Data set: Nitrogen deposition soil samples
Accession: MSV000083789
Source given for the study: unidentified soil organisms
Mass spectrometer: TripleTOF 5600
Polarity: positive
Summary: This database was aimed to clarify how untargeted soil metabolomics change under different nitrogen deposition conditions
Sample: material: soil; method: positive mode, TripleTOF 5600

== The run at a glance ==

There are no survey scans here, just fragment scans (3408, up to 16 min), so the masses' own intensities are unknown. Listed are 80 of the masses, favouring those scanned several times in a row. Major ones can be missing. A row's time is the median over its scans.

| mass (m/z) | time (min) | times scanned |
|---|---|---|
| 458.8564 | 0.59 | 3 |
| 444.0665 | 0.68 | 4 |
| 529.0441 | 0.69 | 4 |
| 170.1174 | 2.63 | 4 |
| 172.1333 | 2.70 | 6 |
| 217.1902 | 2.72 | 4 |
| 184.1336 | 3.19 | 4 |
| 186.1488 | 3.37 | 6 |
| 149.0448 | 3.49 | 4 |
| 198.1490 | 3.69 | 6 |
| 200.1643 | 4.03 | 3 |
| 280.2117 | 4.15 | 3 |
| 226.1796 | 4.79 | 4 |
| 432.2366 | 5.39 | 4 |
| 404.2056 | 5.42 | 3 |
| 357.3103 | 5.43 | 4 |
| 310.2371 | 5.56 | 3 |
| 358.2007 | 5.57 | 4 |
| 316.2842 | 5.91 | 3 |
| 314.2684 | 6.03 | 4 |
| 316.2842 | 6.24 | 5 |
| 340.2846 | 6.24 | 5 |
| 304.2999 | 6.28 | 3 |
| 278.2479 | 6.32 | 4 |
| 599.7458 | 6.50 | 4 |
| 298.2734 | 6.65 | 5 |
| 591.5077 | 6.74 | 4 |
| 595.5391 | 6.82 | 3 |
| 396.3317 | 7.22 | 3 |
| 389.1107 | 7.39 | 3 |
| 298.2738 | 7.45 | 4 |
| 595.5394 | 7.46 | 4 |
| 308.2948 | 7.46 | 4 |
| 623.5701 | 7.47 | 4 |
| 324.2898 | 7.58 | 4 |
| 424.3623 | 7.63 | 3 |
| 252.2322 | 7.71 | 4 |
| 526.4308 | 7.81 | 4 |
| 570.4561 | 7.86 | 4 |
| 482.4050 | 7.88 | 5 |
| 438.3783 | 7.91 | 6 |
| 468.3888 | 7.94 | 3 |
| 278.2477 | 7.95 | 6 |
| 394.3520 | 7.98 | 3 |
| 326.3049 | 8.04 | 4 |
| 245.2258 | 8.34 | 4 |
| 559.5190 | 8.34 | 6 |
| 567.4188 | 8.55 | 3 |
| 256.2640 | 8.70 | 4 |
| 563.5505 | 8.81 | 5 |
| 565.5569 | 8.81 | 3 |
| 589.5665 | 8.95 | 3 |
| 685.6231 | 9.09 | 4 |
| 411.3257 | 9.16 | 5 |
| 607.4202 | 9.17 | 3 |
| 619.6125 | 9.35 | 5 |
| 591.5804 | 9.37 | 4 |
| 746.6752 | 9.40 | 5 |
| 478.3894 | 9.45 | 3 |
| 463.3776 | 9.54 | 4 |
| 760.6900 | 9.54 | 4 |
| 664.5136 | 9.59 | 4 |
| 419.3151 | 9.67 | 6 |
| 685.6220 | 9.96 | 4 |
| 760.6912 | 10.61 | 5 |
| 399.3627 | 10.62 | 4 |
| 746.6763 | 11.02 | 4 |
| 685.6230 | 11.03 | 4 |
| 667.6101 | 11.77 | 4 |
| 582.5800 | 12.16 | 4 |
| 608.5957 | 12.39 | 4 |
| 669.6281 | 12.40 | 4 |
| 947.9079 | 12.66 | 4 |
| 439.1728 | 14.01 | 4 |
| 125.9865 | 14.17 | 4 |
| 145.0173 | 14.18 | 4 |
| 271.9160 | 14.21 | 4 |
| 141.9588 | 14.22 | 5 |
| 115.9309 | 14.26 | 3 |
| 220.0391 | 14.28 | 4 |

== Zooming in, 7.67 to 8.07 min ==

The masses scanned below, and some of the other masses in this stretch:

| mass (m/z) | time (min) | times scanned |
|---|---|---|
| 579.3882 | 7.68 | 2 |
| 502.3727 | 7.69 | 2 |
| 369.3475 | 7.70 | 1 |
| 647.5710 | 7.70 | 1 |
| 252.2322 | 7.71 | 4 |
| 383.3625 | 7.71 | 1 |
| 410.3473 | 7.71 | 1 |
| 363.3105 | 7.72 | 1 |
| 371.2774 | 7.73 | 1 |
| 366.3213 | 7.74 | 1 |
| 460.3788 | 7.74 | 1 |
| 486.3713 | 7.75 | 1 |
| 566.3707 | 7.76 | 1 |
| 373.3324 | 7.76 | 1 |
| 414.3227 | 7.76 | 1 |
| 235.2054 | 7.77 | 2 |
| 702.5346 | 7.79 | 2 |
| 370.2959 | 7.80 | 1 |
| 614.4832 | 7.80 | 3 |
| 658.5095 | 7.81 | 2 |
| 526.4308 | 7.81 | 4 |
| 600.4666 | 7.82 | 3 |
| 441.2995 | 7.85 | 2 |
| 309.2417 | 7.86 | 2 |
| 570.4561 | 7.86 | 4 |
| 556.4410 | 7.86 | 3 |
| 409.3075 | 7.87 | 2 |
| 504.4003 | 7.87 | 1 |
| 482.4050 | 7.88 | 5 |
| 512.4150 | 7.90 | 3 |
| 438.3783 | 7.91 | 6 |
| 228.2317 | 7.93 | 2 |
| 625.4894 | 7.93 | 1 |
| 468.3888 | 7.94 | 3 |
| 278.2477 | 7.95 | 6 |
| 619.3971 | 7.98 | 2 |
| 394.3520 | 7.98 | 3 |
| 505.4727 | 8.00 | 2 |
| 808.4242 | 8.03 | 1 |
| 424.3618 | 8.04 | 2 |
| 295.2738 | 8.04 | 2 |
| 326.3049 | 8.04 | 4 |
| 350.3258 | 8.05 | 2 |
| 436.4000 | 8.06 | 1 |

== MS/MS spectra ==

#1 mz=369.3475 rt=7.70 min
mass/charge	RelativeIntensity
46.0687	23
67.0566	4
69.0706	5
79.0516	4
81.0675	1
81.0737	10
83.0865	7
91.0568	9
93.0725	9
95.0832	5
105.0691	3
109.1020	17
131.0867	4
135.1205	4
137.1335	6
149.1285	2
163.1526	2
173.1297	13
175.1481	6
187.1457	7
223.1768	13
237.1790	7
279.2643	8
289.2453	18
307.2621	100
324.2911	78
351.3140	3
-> Mass differences fit C2H7N to 324.2911. Small ions: 137.1335 C10H17+, 109.1020 C8H13+, 83.0865 C6H11+, 69.0706 C5H9+. Candidate ion formulas, none certain: C22H45N2O2+ 0.21.

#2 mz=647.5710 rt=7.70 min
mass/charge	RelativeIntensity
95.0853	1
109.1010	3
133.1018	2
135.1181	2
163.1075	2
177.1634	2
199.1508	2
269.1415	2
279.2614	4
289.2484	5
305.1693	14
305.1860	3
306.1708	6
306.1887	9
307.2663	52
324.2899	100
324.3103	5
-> Ion formula probably C40H75N2O4+. Confidence 0.61.
Peak assignments:
  289.2484: C15H33N2O3+
  324.2899: C20H38NO2+

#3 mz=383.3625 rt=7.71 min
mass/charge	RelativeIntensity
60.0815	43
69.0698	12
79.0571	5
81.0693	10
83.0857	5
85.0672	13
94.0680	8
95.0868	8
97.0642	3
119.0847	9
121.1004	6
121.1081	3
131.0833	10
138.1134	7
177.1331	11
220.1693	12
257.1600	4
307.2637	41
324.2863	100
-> Small ions: 83.0857 C6H11+, 81.0693 C6H9+, 69.0698 C5H9+, 60.0815 C3H10N+.

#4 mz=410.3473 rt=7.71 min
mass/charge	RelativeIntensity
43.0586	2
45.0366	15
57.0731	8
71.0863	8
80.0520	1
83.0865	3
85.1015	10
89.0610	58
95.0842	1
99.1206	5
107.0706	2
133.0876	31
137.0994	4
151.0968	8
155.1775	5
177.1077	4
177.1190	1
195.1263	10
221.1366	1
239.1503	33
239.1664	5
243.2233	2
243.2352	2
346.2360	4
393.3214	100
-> Ion C21H48NO6+, likely [M+NH4]+ of C21H44O6; structure open. Confidence 0.91. Likely class: Organooxygen compounds. A better scan would help confirm this.
Peak assignments:
  71.0863: C5H11+
  85.1015: C6H13+
  151.0968: C6H15O4+
  239.1503: C10H23O6+ (loss of C11H25N)
  393.3214: C21H45O6+ (loss of NH3)
Candidates for C21H44O6 [M+NH4]+, with the chance of each:
  2-[2-[2-[2-(2-undecoxyethoxy)ethoxy]ethoxy]ethoxy]ethanol, CCCCCCCCCCCOCCOCCOCCOCCOCCO (37%)
  CCCCCCCC(C)CCOCCOCCOCCOCCOCCO (3%)
  CCC(C)CCCCCCCOCCOCCOCCOCCOCCO (3%)
  CCCCCCCCC(C)COCCOCCOCCOCCOCCO (3%)
  something else (54%)

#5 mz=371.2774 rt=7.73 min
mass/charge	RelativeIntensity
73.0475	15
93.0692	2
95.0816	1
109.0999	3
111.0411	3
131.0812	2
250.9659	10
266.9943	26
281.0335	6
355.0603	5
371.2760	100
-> Ion formula C19H40NaO5+; adduct and structure open. Another ion of the same compound would help confirm this.

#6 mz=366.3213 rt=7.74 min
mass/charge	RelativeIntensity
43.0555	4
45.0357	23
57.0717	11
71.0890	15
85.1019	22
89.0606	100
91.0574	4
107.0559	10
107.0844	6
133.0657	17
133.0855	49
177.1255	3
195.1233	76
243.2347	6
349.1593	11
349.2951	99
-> Ion C19H44NO5+, likely [M+NH4]+ of C19H40O5; structure open. Confidence 0.96.
Peak assignments:
  85.1019: C6H13+
  195.1233: C8H19O5+ (loss of C11H25N)
  349.2951: C19H41O5+ (loss of NH3)
Candidates for C19H40O5 [M+NH4]+, with the chance of each:
  2-[2-[2-(2-undecoxyethoxy)ethoxy]ethoxy]ethanol, CCCCCCCCCCCOCCOCCOCCOCCO (50%)
  2-[2-[2-[2-(9-methyldecoxy)ethoxy]ethoxy]ethoxy]ethanol, CC(C)CCCCCCCCOCCOCCOCCOCCO (4%)
  something else (46%)

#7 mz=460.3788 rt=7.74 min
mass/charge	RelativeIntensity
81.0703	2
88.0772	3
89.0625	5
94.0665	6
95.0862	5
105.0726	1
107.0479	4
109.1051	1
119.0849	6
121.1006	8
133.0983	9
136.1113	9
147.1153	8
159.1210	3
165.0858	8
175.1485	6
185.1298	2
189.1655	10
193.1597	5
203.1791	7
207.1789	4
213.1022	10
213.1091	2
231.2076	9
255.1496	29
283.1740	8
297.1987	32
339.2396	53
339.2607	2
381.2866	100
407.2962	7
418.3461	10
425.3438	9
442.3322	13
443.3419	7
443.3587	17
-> Ion formula probably C29H50NO3+. Some main peaks are unassigned, so the spectrum may be mixed.

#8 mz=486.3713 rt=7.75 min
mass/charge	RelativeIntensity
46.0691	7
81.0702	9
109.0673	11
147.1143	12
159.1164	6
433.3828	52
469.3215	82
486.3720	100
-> Small ions: 159.1164 C12H15+, 81.0702 C6H9+.

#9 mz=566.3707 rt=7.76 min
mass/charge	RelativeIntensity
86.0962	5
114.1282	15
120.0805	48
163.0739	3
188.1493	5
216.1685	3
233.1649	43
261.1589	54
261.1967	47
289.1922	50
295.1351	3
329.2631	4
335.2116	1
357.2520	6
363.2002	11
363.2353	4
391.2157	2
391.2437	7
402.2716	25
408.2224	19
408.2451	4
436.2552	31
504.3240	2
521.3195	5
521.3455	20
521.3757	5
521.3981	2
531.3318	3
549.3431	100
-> Ion formula C32H48N5O4+; adduct and structure open. Confidence 0.98.
Peak assignments:
  86.0962: C5H12N+
  114.1282: C7H16N+
  120.0805: C8H10N+
  233.1649: C14H21N2O+
  261.1967: C16H25N2O+
  289.1922: C17H25N2O2+
  549.3431: C32H45N4O4+ (loss of NH3)

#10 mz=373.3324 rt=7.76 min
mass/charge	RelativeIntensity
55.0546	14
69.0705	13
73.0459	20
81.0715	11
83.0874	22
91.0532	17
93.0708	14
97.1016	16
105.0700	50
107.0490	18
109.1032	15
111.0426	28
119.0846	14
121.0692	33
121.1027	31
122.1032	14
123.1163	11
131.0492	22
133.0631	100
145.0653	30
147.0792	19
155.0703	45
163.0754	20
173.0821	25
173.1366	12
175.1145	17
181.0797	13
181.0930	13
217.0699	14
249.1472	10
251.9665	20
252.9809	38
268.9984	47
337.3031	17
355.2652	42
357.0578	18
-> Small ions: 123.1163 C9H15+, 105.0700 C8H9+, 97.1016 C7H13+, 93.0708 C7H9+, 69.0705 C5H9+, 55.0546 C4H7+.

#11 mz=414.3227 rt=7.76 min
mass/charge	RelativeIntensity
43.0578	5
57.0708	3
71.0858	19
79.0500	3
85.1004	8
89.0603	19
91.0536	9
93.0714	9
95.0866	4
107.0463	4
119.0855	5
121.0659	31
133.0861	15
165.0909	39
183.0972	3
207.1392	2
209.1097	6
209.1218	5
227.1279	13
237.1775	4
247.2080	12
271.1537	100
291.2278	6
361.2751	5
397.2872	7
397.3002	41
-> Ion formula C23H44NO5+; adduct and structure open. Confidence 0.99.
Peak assignments:
  71.0858: C5H11+
  85.1004: C6H13+
  91.0536: C7H7+
  119.0855: C9H11+
  121.0659: C8H9O+
  165.0909: C10H13O2+
  227.1279: C12H19O4+ (loss of C11H25NO)
  271.1537: C14H23O5+ (loss of C9H21N)
  361.2751: C23H37O3+ (loss of 2 H2O + NH3)

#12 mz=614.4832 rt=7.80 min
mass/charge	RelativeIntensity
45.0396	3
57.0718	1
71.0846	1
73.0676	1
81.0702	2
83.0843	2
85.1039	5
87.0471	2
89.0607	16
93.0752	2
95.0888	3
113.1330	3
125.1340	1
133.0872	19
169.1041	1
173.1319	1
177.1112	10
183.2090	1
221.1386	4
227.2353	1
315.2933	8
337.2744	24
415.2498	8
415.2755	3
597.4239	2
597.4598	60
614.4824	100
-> Ion C31H68NO10+, likely [M+NH4]+ of C31H64O10; structure open. Confidence 0.95. Likely class: Organooxygen compounds.
Peak assignments:
  89.0607: C4H9O2+
  113.1330: C8H17+
  133.0872: C6H13O3+
  177.1112: C8H17O4+
  221.1386: C10H21O5+
  315.2933: C22H37N+•
  337.2744: C21H37O3+
  597.4598: C31H65O10+ (loss of NH3)
  614.4824: C31H68NO10+ (precursor)
Candidates for C31H64O10 [M+NH4]+, with the chance of each:
  CCCCCCCCCCCCCOCCOCCOCCOCCOCCOCCOCCOCCOCCO (27%)
  CC(C)CCCCCCCCCCOCCOCCOCCOCCOCCOCCOCCOCCOCCO (8%)
  something else (65%)

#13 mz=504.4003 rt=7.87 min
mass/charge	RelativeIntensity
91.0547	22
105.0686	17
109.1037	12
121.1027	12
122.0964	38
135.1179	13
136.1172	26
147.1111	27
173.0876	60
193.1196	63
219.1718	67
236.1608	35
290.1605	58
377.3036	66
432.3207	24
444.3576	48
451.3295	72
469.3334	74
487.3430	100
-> Small ions: 135.1179 C10H15+, 122.0964 C8H12N+, 91.0547 C7H7+. Possible markers: 91.0547 (benzyl or tropylium).

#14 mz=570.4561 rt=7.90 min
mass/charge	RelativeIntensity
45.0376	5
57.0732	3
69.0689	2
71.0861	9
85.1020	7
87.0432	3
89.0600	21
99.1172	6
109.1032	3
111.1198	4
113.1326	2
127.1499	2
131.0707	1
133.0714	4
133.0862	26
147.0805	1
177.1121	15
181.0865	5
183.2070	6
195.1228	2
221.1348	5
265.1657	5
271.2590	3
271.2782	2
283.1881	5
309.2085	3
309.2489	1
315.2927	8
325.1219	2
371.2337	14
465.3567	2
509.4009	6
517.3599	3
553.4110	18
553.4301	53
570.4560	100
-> Ion C29H64NO9+, likely [M+NH4]+ of C29H60O9; structure open. Confidence 0.90. Likely class: Organooxygen compounds.
Peak assignments:
  71.0861: C5H11+
  85.1020: C6H13+
  87.0432: C4H7O2+
  89.0600: C4H9O2+
  99.1172: C7H15+
  133.0862: C6H13O3+
  177.1121: C8H17O4+
  181.0865: C10H13O3+
  195.1228: C8H19O5+
  265.1657: C12H25O6+
  553.4301: C29H61O9+ (loss of NH3)
  570.4560: C29H64NO9+ (precursor)
Candidates for C29H60O9 [M+NH4]+, with the chance of each:
  CCCCCCCCCCCCCOCCOCCOCCOCCOCCOCCOCCOCCO (33%)
  CC(C)CCCCCCCCCCOCCOCCOCCOCCOCCOCCOCCOCCO (7%)
  something else (60%)

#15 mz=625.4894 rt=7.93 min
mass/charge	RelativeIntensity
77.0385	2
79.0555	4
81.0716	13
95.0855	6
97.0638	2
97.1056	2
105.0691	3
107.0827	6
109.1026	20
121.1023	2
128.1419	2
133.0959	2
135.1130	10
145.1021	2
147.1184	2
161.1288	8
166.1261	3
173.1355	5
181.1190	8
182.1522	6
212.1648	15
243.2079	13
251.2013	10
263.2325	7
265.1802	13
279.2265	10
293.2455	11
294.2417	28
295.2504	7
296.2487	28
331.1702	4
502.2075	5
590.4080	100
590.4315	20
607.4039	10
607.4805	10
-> Mass differences fit H2O to 607.4805. Small ions: 95.0855 C7H11+.

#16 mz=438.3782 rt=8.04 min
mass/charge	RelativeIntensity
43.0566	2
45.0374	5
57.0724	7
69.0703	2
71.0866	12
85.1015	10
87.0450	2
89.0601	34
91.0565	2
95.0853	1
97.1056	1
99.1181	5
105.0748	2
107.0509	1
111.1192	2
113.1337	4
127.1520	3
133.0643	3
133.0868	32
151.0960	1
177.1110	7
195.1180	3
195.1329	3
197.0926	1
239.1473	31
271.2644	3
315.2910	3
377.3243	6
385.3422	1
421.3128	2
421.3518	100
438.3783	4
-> Ion C23H52NO6+, likely [M+NH4]+ of C23H48O6; structure open. Confidence 0.98. Likely class: Organooxygen compounds.
Peak assignments:
  71.0866: C5H11+
  85.1015: C6H13+
  113.1337: C8H17+
  377.3243: C21H45O5+ (loss of C2H7NO)
  421.3518: C23H49O6+ (loss of NH3)
  438.3783: C23H52NO6+ (precursor)
Candidates for C23H48O6 [M+NH4]+, with the chance of each:
  2-[2-[2-[2-(2-tridecoxyethoxy)ethoxy]ethoxy]ethoxy]ethanol, CCCCCCCCCCCCCOCCOCCOCCOCCOCCO (13%)
  CC(C)CCCCCCCCCCOCCOCCOCCOCCOCCO (9%)
  CCCCCCCCCCC(C)COCCOCCOCCOCCOCCO (in silico) (3%)
  something else (75%)

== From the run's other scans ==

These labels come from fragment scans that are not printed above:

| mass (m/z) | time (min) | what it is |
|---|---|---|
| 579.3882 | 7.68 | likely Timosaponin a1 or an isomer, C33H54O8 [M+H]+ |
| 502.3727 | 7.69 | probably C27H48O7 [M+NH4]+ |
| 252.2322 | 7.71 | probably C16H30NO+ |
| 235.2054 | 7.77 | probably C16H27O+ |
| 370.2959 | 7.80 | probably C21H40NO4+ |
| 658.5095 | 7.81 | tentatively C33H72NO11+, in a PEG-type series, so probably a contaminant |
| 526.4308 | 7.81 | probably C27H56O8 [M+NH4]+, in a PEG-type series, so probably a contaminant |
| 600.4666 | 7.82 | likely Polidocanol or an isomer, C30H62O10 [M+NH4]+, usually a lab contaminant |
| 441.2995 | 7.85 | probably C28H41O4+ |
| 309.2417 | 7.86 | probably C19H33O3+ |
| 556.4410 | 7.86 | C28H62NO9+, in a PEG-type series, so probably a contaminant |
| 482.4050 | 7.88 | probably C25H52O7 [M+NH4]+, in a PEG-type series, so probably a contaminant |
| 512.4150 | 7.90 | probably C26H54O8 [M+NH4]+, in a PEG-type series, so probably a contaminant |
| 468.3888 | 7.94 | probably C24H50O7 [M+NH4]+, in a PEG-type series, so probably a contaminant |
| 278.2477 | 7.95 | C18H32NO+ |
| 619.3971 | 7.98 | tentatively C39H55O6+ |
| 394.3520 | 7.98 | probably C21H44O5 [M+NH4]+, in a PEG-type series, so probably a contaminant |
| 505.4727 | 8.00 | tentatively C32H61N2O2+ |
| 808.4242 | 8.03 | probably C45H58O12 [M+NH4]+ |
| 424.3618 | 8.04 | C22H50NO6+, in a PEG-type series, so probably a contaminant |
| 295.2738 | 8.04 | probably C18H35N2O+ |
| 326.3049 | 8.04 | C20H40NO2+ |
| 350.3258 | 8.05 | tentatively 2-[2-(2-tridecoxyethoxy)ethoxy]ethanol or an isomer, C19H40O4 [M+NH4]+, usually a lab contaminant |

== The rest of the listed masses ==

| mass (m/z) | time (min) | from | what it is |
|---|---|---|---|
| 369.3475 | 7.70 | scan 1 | no label |
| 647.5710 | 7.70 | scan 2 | tentatively C40H75N2O4+ |
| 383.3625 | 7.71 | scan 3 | no label |
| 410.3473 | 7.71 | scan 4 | probably C21H44O6 [M+NH4]+, in a PEG-type series, so probably a contaminant |
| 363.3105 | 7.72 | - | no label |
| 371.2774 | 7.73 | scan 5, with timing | probably [M+Na]+ of the molecule that gives 366.3213 (C19H40O5), in a PEG-type series, so probably a contaminant |
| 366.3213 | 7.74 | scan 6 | probably C19H40O5 [M+NH4]+, in a PEG-type series, so probably a contaminant |
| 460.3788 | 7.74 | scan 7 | tentatively C29H50NO3+ (the spectrum may be mixed) |
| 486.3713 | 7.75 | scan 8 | no label |
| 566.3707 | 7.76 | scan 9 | C32H48N5O4+ |
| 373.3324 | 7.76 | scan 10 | no label |
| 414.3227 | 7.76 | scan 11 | C23H44NO5+ |
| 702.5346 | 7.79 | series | probably a PEG-type polymer or detergent, one of a series 44.026 Da apart in neutral mass |
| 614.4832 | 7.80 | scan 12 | probably C31H64O10 [M+NH4]+, in a PEG-type series, so probably a contaminant |
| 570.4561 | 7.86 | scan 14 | probably C29H60O9 [M+NH4]+, in a PEG-type series, so probably a contaminant |
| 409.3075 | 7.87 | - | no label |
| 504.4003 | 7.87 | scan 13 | no label |
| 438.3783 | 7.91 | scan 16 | probably C23H48O6 [M+NH4]+, in a PEG-type series, so probably a contaminant |
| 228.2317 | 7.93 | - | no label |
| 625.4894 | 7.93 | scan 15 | no label |
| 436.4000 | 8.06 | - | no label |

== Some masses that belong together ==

- At 7.74 min, 2 masses probably come from one molecule, C19H40O5, in a PEG-type series, so probably a contaminant: 366.3213 [M+NH4]+ and 371.2774 [M+Na]+.